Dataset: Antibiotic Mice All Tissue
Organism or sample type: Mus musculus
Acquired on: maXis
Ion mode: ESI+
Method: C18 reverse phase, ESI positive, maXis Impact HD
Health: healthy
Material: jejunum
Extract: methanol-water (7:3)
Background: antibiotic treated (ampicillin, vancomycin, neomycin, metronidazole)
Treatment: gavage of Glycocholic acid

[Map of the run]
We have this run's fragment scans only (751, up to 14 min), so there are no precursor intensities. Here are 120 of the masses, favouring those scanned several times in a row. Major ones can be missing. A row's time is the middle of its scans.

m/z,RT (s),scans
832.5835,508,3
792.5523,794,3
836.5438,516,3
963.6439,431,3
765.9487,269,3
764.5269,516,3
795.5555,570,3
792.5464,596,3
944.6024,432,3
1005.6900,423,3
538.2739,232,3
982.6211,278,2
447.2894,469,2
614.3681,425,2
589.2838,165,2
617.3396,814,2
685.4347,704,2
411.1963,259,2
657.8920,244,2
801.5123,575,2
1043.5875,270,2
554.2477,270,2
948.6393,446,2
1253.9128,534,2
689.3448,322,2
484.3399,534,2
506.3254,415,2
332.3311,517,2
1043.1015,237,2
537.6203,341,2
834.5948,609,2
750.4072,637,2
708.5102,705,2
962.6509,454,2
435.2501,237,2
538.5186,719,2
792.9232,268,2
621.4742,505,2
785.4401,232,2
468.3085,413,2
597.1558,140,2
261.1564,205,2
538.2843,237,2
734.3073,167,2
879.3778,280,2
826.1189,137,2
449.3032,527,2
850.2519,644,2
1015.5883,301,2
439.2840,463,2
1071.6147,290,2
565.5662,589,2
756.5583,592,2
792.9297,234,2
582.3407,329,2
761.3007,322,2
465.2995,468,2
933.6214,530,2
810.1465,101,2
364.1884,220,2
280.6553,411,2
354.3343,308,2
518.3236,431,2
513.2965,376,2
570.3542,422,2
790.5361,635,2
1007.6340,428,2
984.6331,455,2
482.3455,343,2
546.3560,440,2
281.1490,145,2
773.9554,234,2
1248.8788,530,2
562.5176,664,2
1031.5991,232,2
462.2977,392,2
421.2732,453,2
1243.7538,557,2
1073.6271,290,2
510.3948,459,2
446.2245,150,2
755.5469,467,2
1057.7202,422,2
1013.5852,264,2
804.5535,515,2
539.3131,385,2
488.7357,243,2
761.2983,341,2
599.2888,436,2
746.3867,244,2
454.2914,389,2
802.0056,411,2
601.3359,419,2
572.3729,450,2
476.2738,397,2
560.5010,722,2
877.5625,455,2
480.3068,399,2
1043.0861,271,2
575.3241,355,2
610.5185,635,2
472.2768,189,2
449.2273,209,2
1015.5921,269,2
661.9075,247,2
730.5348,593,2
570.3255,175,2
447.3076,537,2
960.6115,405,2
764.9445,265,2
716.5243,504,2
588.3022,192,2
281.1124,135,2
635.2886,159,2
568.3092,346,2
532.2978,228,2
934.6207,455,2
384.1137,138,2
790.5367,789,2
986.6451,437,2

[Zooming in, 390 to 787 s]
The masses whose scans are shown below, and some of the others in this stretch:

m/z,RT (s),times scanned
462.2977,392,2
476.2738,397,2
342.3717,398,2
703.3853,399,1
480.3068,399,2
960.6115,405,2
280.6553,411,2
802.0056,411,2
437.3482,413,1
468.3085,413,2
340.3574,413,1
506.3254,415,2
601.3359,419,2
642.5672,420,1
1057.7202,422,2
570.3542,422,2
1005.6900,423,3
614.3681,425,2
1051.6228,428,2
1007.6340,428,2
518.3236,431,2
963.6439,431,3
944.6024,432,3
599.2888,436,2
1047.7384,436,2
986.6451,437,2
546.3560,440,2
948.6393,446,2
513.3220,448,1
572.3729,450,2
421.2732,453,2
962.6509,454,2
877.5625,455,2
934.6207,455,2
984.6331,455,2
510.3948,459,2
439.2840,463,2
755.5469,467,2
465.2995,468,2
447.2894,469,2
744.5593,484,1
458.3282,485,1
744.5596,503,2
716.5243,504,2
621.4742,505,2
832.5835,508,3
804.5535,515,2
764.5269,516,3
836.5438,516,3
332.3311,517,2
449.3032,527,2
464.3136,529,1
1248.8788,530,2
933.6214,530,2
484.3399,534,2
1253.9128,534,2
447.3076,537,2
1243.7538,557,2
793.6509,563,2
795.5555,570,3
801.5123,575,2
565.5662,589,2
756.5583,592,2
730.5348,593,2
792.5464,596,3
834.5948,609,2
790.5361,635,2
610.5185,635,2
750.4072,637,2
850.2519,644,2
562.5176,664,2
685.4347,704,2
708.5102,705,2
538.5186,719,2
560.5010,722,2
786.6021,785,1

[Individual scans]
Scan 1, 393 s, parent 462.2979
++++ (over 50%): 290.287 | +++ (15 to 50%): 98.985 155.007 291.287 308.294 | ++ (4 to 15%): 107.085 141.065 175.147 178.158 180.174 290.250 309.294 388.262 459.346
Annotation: Probably LPE O-18:3, C23H44NO6P, as [M+H]+.
Assigned peaks:
- 98.985 = H4O4P+
- 107.085 = C8H11+
- 175.147 = C13H19+
- 178.158 = C12H20N+
- 180.174 = C12H22N+
- 290.250 = C19H32NO+
- 290.287 = C20H36N+ (loss of C3H9O6P)
- 308.294 = C20H38NO+ (loss of C3H7O5P)
- 388.262 = C20H39NO4P+ (loss of C3H6O2)

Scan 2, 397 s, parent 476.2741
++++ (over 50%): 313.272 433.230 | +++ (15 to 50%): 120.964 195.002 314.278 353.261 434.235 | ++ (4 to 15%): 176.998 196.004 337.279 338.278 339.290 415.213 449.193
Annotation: Tentatively the lipid LPE 16:0 (C21H44NO7P, [M+Na]+).
Assigned peaks:
- 195.002 = C3H9NaO6P+
- 313.272 = C19H37O3+ (loss of C2H7NNaO4P)
- 339.290 = C19H40NaO3+ (loss of C2H4NO4P)
- 433.230 = C19H39NaO7P+ (loss of C2H5N)

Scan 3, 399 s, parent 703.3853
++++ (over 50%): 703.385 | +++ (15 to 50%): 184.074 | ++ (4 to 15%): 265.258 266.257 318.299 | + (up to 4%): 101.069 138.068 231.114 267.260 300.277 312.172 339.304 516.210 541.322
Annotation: Formula: undetermined. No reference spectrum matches.

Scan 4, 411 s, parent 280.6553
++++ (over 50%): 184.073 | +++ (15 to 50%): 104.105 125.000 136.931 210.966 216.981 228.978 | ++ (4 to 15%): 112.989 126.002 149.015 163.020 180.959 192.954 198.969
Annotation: Likely inorganic or metal-containing ion. This scan alone may not settle the call.

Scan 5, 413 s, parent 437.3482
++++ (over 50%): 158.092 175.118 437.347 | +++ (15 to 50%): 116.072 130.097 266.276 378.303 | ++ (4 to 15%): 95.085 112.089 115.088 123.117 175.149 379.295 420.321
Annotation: Probably FA 18:2 amide of arginine, C24H44N4O3, as [M+H]+.
Assigned peaks:
- 95.085 = C7H11+
- 115.088 = C5H11N2O+
- 116.072 = C5H10NO2+
- 123.117 = C9H15+
- 130.097 = C5H12N3O+
- 158.092 = C6H12N3O2+
- 175.118 = C6H15N4O2+
- 175.149 = C13H19+
- 378.303 = C23H40NO3+ (loss of CH5N3)
- 379.295 = C22H39N2O3+ (loss of C2H6N2)
- 420.321 = C24H42N3O3+ (loss of NH3)
- 437.347 = C24H45N4O3+ (precursor)

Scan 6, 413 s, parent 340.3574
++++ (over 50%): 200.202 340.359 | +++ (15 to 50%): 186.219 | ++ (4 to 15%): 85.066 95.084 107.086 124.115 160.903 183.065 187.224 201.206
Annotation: Ion formula probably C22H46NO+.
Assigned peaks:
- 85.066 = C5H9O+
- 95.084 = C7H11+
- 107.086 = C8H11+
- 200.202 = C12H26NO+ (loss of C10H20)
- 340.359 = C22H46NO+ (precursor)
Chance of each structure for C22H46NO [M]+:
- CCCCCCCCCC[N+](C)(C)CCCCCCCCC(C)=O (in silico): 13%
- other: 87%

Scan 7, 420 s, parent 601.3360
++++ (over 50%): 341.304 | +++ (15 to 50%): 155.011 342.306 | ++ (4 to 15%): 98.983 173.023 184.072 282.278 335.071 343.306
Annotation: Probably LPI 18:0, C27H53O12P, as [M+H]+.
Assigned peaks:
- 98.983 = H4O4P+
- 335.071 = C9H20O11P+
- 341.304 = C21H41O3+

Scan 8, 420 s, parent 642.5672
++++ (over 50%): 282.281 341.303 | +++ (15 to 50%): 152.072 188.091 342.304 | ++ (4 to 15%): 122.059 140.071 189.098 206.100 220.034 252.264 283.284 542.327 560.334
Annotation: Ion formula probably C38H76NO6+.
Assigned peaks:
- 122.059 = C7H8NO+
- 140.071 = C7H10NO2+
- 152.072 = C8H10NO2+
- 188.091 = C8H14NO4+
- 206.100 = C8H16NO5+
- 282.281 = C18H36NO+
- 341.303 = C21H41O3+
- 342.304 = C20H40NO3+

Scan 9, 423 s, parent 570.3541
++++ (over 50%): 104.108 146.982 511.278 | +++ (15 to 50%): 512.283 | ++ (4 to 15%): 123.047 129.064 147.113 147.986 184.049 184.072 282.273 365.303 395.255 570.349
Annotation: Tentatively the lipid LPC 20:2 (C28H54NO7P, [M+Na]+).
Assigned peaks:
- 104.108 = C5H14NO+
- 146.982 = C2H5NaO4P+
- 511.278 = C25H45NaO7P+ (loss of C3H9N)
- 570.349 = C28H54NNaO7P+ (precursor)

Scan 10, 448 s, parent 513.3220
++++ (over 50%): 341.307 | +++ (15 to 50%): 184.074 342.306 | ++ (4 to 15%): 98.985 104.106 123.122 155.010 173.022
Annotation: Probably LPG 18:0, C24H49O9P, as [M+H]+.
Assigned peaks:
- 98.985 = H4O4P+
- 155.010 = C3H8O5P+
- 341.307 = C21H41O3+ (loss of C3H9O6P)

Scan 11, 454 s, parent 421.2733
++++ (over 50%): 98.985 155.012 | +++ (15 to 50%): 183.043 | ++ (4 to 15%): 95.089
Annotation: Ion formula probably C21H42O6P+.

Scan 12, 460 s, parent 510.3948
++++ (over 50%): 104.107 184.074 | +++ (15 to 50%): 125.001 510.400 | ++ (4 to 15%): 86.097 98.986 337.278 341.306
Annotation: Probably LPC O-18:0, C26H56NO6P, as [M+H]+.
Assigned peaks:
- 86.097 = C5H12N+
- 98.986 = H4O4P+
- 104.107 = C5H14NO+
- 125.001 = C2H6O4P+
- 341.306 = C21H41O3+

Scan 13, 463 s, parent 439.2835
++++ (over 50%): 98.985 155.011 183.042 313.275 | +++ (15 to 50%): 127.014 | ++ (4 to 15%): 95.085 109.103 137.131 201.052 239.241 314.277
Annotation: [M+H]+ of C21H43O7P; a weak lead is CCCCCCCCCCCCCCCC(=O)OCC(O)COP(=O)(O)OCC or something close to it. Likely class: Glycerophospholipids.
Assigned peaks:
- 95.085 = C7H11+
- 98.985 = H4O4P+
- 109.103 = C8H13+
- 127.014 = C2H8O4P+
- 137.131 = C10H17+
- 201.052 = C5H14O6P+
- 313.275 = C19H37O3+ (loss of C2H7O4P)

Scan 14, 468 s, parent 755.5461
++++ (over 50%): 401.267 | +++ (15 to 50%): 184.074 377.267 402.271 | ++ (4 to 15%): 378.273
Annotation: Tentative formulas, best first: C46H75O8+ 0.16. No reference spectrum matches.

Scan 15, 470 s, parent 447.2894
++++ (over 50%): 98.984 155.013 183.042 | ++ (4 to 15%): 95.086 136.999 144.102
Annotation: Ion formula probably C23H44O6P+. This scan alone may not settle the call.
Assigned peaks:
- 95.086 = C7H11+
- 98.984 = H4O4P+
- 136.999 = C3H6O4P+

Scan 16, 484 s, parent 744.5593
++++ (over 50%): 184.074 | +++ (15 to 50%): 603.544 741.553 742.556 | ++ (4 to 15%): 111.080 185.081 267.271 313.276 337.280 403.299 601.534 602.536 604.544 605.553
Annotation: Ion formula probably C41H79NO8P+. Likely class: Glycerophospholipids.
Assigned peaks:
- 111.080 = C7H11O+
- 185.081 = C9H13O4+
- 267.271 = C18H35O+
- 603.544 = C36H76O4P+ (loss of C5H3NO4)
- 605.553 = C39H73O4+ (loss of C2H6NO4P)

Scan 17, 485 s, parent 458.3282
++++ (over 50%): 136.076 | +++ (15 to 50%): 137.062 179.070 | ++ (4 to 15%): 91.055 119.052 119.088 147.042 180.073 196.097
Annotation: Ion formula probably C28H44NO4+.
Assigned peaks:
- 91.055 = C7H7+
- 136.076 = C8H10NO+
- 147.042 = C9H7O2+
- 179.070 = C10H11O3+
- 196.097 = C10H14NO3+
Chance of each structure for C28H43NO4 [M+H]+:
- CCCCCCCCCCCCCC=CC=CC(=O)NC(Cc1ccc(O)cc1)C(=O)OC (in silico): 15%
- other: 85%

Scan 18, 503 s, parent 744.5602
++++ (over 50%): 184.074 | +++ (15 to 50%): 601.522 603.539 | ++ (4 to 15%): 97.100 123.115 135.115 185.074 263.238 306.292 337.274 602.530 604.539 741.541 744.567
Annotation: Ion formula probably C41H79NO8P+. Likely class: Glycerophospholipids.
Assigned peaks:
- 97.100 = C7H13+
- 263.238 = C18H31O+
- 337.274 = C21H37O3+
- 601.522 = C39H69O4+
- 603.539 = C39H71O4+ (loss of C2H8NO4P)
- 604.539 = C35H75NO4P+ (loss of C6H4O4)

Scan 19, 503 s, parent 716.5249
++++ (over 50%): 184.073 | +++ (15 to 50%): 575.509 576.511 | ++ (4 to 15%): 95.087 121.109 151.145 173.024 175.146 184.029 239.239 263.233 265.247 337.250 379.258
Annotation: Ion formula probably C39H75NO8P+. This scan alone may not settle the call.
Assigned peaks:
- 95.087 = C7H11+
- 184.073 = C5H15NO4P+
- 239.239 = C16H31O+
- 575.509 = C37H67O4+ (loss of C2H8NO4P)
- 576.511 = C33H71NO4P+ (loss of C6H4O4)

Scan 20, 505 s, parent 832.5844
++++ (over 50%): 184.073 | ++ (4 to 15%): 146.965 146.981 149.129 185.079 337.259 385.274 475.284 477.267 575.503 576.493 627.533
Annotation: Probably PC 40:7, C48H82NO8P, as [M+H]+.
Assigned peaks:
- 184.073 = C5H15NO4P+
- 475.284 = C24H44O7P+
- 575.503 = C37H67O4+

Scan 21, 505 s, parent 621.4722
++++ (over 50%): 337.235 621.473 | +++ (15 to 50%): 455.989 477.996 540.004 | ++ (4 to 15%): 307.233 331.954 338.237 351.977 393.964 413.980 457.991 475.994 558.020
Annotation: Ion formula probably C35H66NaO7+. This scan alone may not settle the call.

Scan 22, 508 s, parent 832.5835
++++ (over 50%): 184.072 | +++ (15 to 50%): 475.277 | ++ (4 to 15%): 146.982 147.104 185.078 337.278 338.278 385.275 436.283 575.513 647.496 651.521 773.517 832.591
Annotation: Probably PC 40:7, C48H82NO8P, as [M+H]+.
Assigned peaks:
- 184.072 = C5H15NO4P+
- 338.278 = C17H41NO3P+
- 475.277 = C24H44O7P+
- 773.517 = C45H74O8P+ (loss of C3H9N)
- 832.591 = C48H83NO8P+ (precursor)

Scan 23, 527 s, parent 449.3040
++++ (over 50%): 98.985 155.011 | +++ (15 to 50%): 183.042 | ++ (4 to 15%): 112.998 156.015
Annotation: Ion formula probably C23H46O6P+. This ion alone may not settle the call.
Assigned peaks:
- 98.985 = H4O4P+

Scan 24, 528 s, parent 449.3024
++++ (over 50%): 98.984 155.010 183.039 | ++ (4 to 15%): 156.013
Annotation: Ion formula probably C23H46O6P+. This ion alone may not settle the call.
Assigned peaks:
- 98.984 = H4O4P+
- 155.010 = C3H8O5P+

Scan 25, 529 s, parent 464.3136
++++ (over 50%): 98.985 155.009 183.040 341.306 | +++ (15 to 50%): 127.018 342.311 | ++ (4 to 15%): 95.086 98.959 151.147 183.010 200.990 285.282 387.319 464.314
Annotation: Ion formula probably C23H47NO6P+.
Assigned peaks:
- 95.086 = C7H11+
- 98.985 = H4O4P+
- 151.147 = C11H19+
- 155.009 = C3H8O5P+
- 183.040 = C5H12O5P+
- 341.306 = C21H41O3+ (loss of C2H6NO3P)
- 464.314 = C23H47NO6P+ (precursor)

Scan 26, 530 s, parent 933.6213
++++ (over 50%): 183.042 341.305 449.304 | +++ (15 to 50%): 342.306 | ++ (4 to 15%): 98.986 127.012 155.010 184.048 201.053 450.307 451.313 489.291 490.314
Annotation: Ion formula probably C46H95O14P2+. This ion alone may not settle the call.
Assigned peaks:
- 155.010 = C3H8O5P+
- 341.305 = C21H41O3+

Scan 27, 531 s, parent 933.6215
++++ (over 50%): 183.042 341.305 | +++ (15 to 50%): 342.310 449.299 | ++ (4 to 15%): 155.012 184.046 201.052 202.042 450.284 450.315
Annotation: C46H95O14P2+; most likely C23H47O7P as [2M+H]+. No structure assigned. This ion alone may not settle the call.
Assigned peaks:
- 201.052 = C5H14O6P+
- 341.305 = C21H41O3+

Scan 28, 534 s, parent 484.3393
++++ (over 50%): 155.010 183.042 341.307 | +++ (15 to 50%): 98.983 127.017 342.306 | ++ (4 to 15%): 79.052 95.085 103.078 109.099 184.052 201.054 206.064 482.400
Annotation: Elutes with scan 27, and the two masses fit one molecule, C23H47O7P, as [2M+H]+ there and [M+NH4]+ here. So this ion is probably C23H51NO7P+.
Assigned peaks:
- 79.052 = C6H7+
- 95.085 = C7H11+
- 98.983 = H4O4P+
- 155.010 = C3H8O5P+
- 341.307 = C21H41O3+
Chance of each structure for C23H47O7P [M+NH4]+:
- CCCCCCCCCCCCCCCCCC(=O)OCC(O)COP(=O)(O)OCC (in silico): 20%
- other: 80%

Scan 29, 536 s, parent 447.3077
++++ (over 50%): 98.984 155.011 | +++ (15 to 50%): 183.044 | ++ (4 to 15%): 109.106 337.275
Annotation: Ion formula probably C25H44NaO5+.
Assigned peaks:
- 337.275 = C21H37O3+ (loss of C4H7NaO2)

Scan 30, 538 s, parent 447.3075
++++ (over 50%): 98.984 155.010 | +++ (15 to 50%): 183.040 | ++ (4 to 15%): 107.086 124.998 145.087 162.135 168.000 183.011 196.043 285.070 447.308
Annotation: Ion formula probably C25H44NaO5+.
Assigned peaks:
- 107.086 = C8H11+
- 145.087 = C7H13O3+
- 447.308 = C25H44NaO5+ (precursor)

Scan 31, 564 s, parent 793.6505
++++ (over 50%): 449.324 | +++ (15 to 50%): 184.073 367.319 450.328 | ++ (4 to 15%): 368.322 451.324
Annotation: Ion formula probably C43H90N2O8P+. This scan alone may not settle the call.

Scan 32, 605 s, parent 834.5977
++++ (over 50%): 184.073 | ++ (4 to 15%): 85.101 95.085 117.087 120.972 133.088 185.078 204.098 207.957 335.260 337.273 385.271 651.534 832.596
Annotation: C48H85NO8P+; most likely C48H84NO8P as [M+H]+. No structure assigned.
Assigned peaks:
- 85.101 = C6H13+
- 95.085 = C7H11+
- 184.073 = C5H15NO4P+
- 335.260 = C21H35O3+
- 337.273 = C21H37O3+

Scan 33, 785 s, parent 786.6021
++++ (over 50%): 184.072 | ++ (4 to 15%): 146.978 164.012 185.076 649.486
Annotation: Ion formula probably C44H85NO8P+. This scan alone may not settle the call.
Assigned peaks:
- 184.072 = C5H15NO4P+
- 649.486 = C35H70O8P+ (loss of C9H15N)

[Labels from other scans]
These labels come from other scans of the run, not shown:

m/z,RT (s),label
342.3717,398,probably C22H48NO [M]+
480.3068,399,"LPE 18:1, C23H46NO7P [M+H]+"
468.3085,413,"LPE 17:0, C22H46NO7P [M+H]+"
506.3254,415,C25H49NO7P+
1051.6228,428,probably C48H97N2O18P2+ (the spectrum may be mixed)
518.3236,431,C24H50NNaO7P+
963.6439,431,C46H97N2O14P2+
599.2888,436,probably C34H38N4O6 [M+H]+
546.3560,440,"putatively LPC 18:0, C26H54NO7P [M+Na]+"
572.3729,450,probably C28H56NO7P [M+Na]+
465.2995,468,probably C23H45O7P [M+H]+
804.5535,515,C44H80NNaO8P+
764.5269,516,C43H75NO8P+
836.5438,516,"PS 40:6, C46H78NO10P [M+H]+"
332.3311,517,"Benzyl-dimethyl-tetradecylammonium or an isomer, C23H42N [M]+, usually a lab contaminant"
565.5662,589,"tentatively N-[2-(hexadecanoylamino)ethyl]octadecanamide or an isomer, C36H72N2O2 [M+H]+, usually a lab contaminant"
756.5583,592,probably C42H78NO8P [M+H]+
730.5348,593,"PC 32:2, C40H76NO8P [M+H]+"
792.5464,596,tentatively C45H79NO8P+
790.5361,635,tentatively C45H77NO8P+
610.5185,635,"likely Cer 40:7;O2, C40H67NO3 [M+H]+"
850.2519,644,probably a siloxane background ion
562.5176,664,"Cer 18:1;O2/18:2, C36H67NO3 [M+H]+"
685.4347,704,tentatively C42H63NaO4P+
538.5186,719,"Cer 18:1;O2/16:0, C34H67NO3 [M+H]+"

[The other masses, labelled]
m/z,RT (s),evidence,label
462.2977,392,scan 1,"likely LPE O-18:3, C23H44NO6P [M+H]+"
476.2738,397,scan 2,"tentatively LPE 16:0, C21H44NO7P [M+Na]+"
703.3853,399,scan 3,not assigned
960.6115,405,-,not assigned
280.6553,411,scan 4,probably an inorganic or metal-containing ion
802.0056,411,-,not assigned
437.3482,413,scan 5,"likely FA 18:2 amide of arginine, C24H44N4O3 [M+H]+"
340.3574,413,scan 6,tentatively C22H46NO+
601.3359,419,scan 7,"likely LPI 18:0, C27H53O12P [M+H]+"
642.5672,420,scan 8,tentatively C38H76NO6+
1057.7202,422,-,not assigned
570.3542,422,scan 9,"tentatively LPC 20:2, C28H54NO7P [M+Na]+"
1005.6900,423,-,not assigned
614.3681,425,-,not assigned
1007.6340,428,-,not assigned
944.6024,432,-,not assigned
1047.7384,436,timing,probably [2M+H]+ of the molecule that gives 546.3560 (putatively LPC 18:0)
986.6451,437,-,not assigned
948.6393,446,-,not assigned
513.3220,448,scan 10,"likely LPG 18:0, C24H49O9P [M+H]+"
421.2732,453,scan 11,tentatively C21H42O6P+
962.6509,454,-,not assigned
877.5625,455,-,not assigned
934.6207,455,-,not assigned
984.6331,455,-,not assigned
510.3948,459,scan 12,"likely LPC O-18:0, C26H56NO6P [M+H]+"
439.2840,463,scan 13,"tentatively CCCCCCCCCCCCCCCC(=O)OCC(O)COP(=O)(O)OCC or an isomer, C21H43O7P [M+H]+"
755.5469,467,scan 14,not assigned
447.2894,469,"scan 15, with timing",probably [M+H-H2O]+ of the molecule that gives 465.2995 (C23H45O7P)
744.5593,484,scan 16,tentatively C41H79NO8P+
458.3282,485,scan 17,tentatively C28H44NO4+
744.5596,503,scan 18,tentatively C41H79NO8P+
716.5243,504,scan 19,tentatively C39H75NO8P+
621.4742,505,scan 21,tentatively C35H66NaO7+
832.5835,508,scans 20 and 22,"likely PC 40:7, C48H82NO8P [M+H]+"
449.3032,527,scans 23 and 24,tentatively C23H46O6P+
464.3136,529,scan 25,tentatively C23H47NO6P+
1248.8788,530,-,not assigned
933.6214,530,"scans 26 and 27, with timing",probably [2M+H]+ of the molecule that gives 484.3399 (C23H47O7P)
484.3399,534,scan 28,probably C23H47O7P [M+NH4]+
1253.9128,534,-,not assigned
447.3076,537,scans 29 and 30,tentatively C25H44NaO5+
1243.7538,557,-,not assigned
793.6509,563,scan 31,tentatively C43H90N2O8P+
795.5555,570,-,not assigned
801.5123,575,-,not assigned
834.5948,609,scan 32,probably C48H84NO8P [M+H]+
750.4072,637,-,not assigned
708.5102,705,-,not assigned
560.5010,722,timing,probably [M+Na]+ of the molecule that gives 538.5186 (Cer 18:1;O2/16:0)
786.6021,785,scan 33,tentatively C44H85NO8P+

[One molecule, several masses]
- At 440 s, 2 masses probably come from one molecule, putatively LPC 18:0 (C26H54NO7P): 546.3560 [M+Na]+ and 1047.7384 [2M+H]+.
- At 468 s, 2 masses probably come from one molecule, C23H45O7P: 465.2995 [M+H]+ and 447.2894 [M+H-H2O]+.
- At 534 s, 2 masses probably come from one molecule, C23H47O7P: 484.3399 [M+NH4]+ and 933.6214 [2M+H]+.
- At 719 s, 2 masses probably come from one molecule, Cer 18:1;O2/16:0 (C34H67NO3): 538.5186 [M+H]+ and 560.5010 [M+Na]+.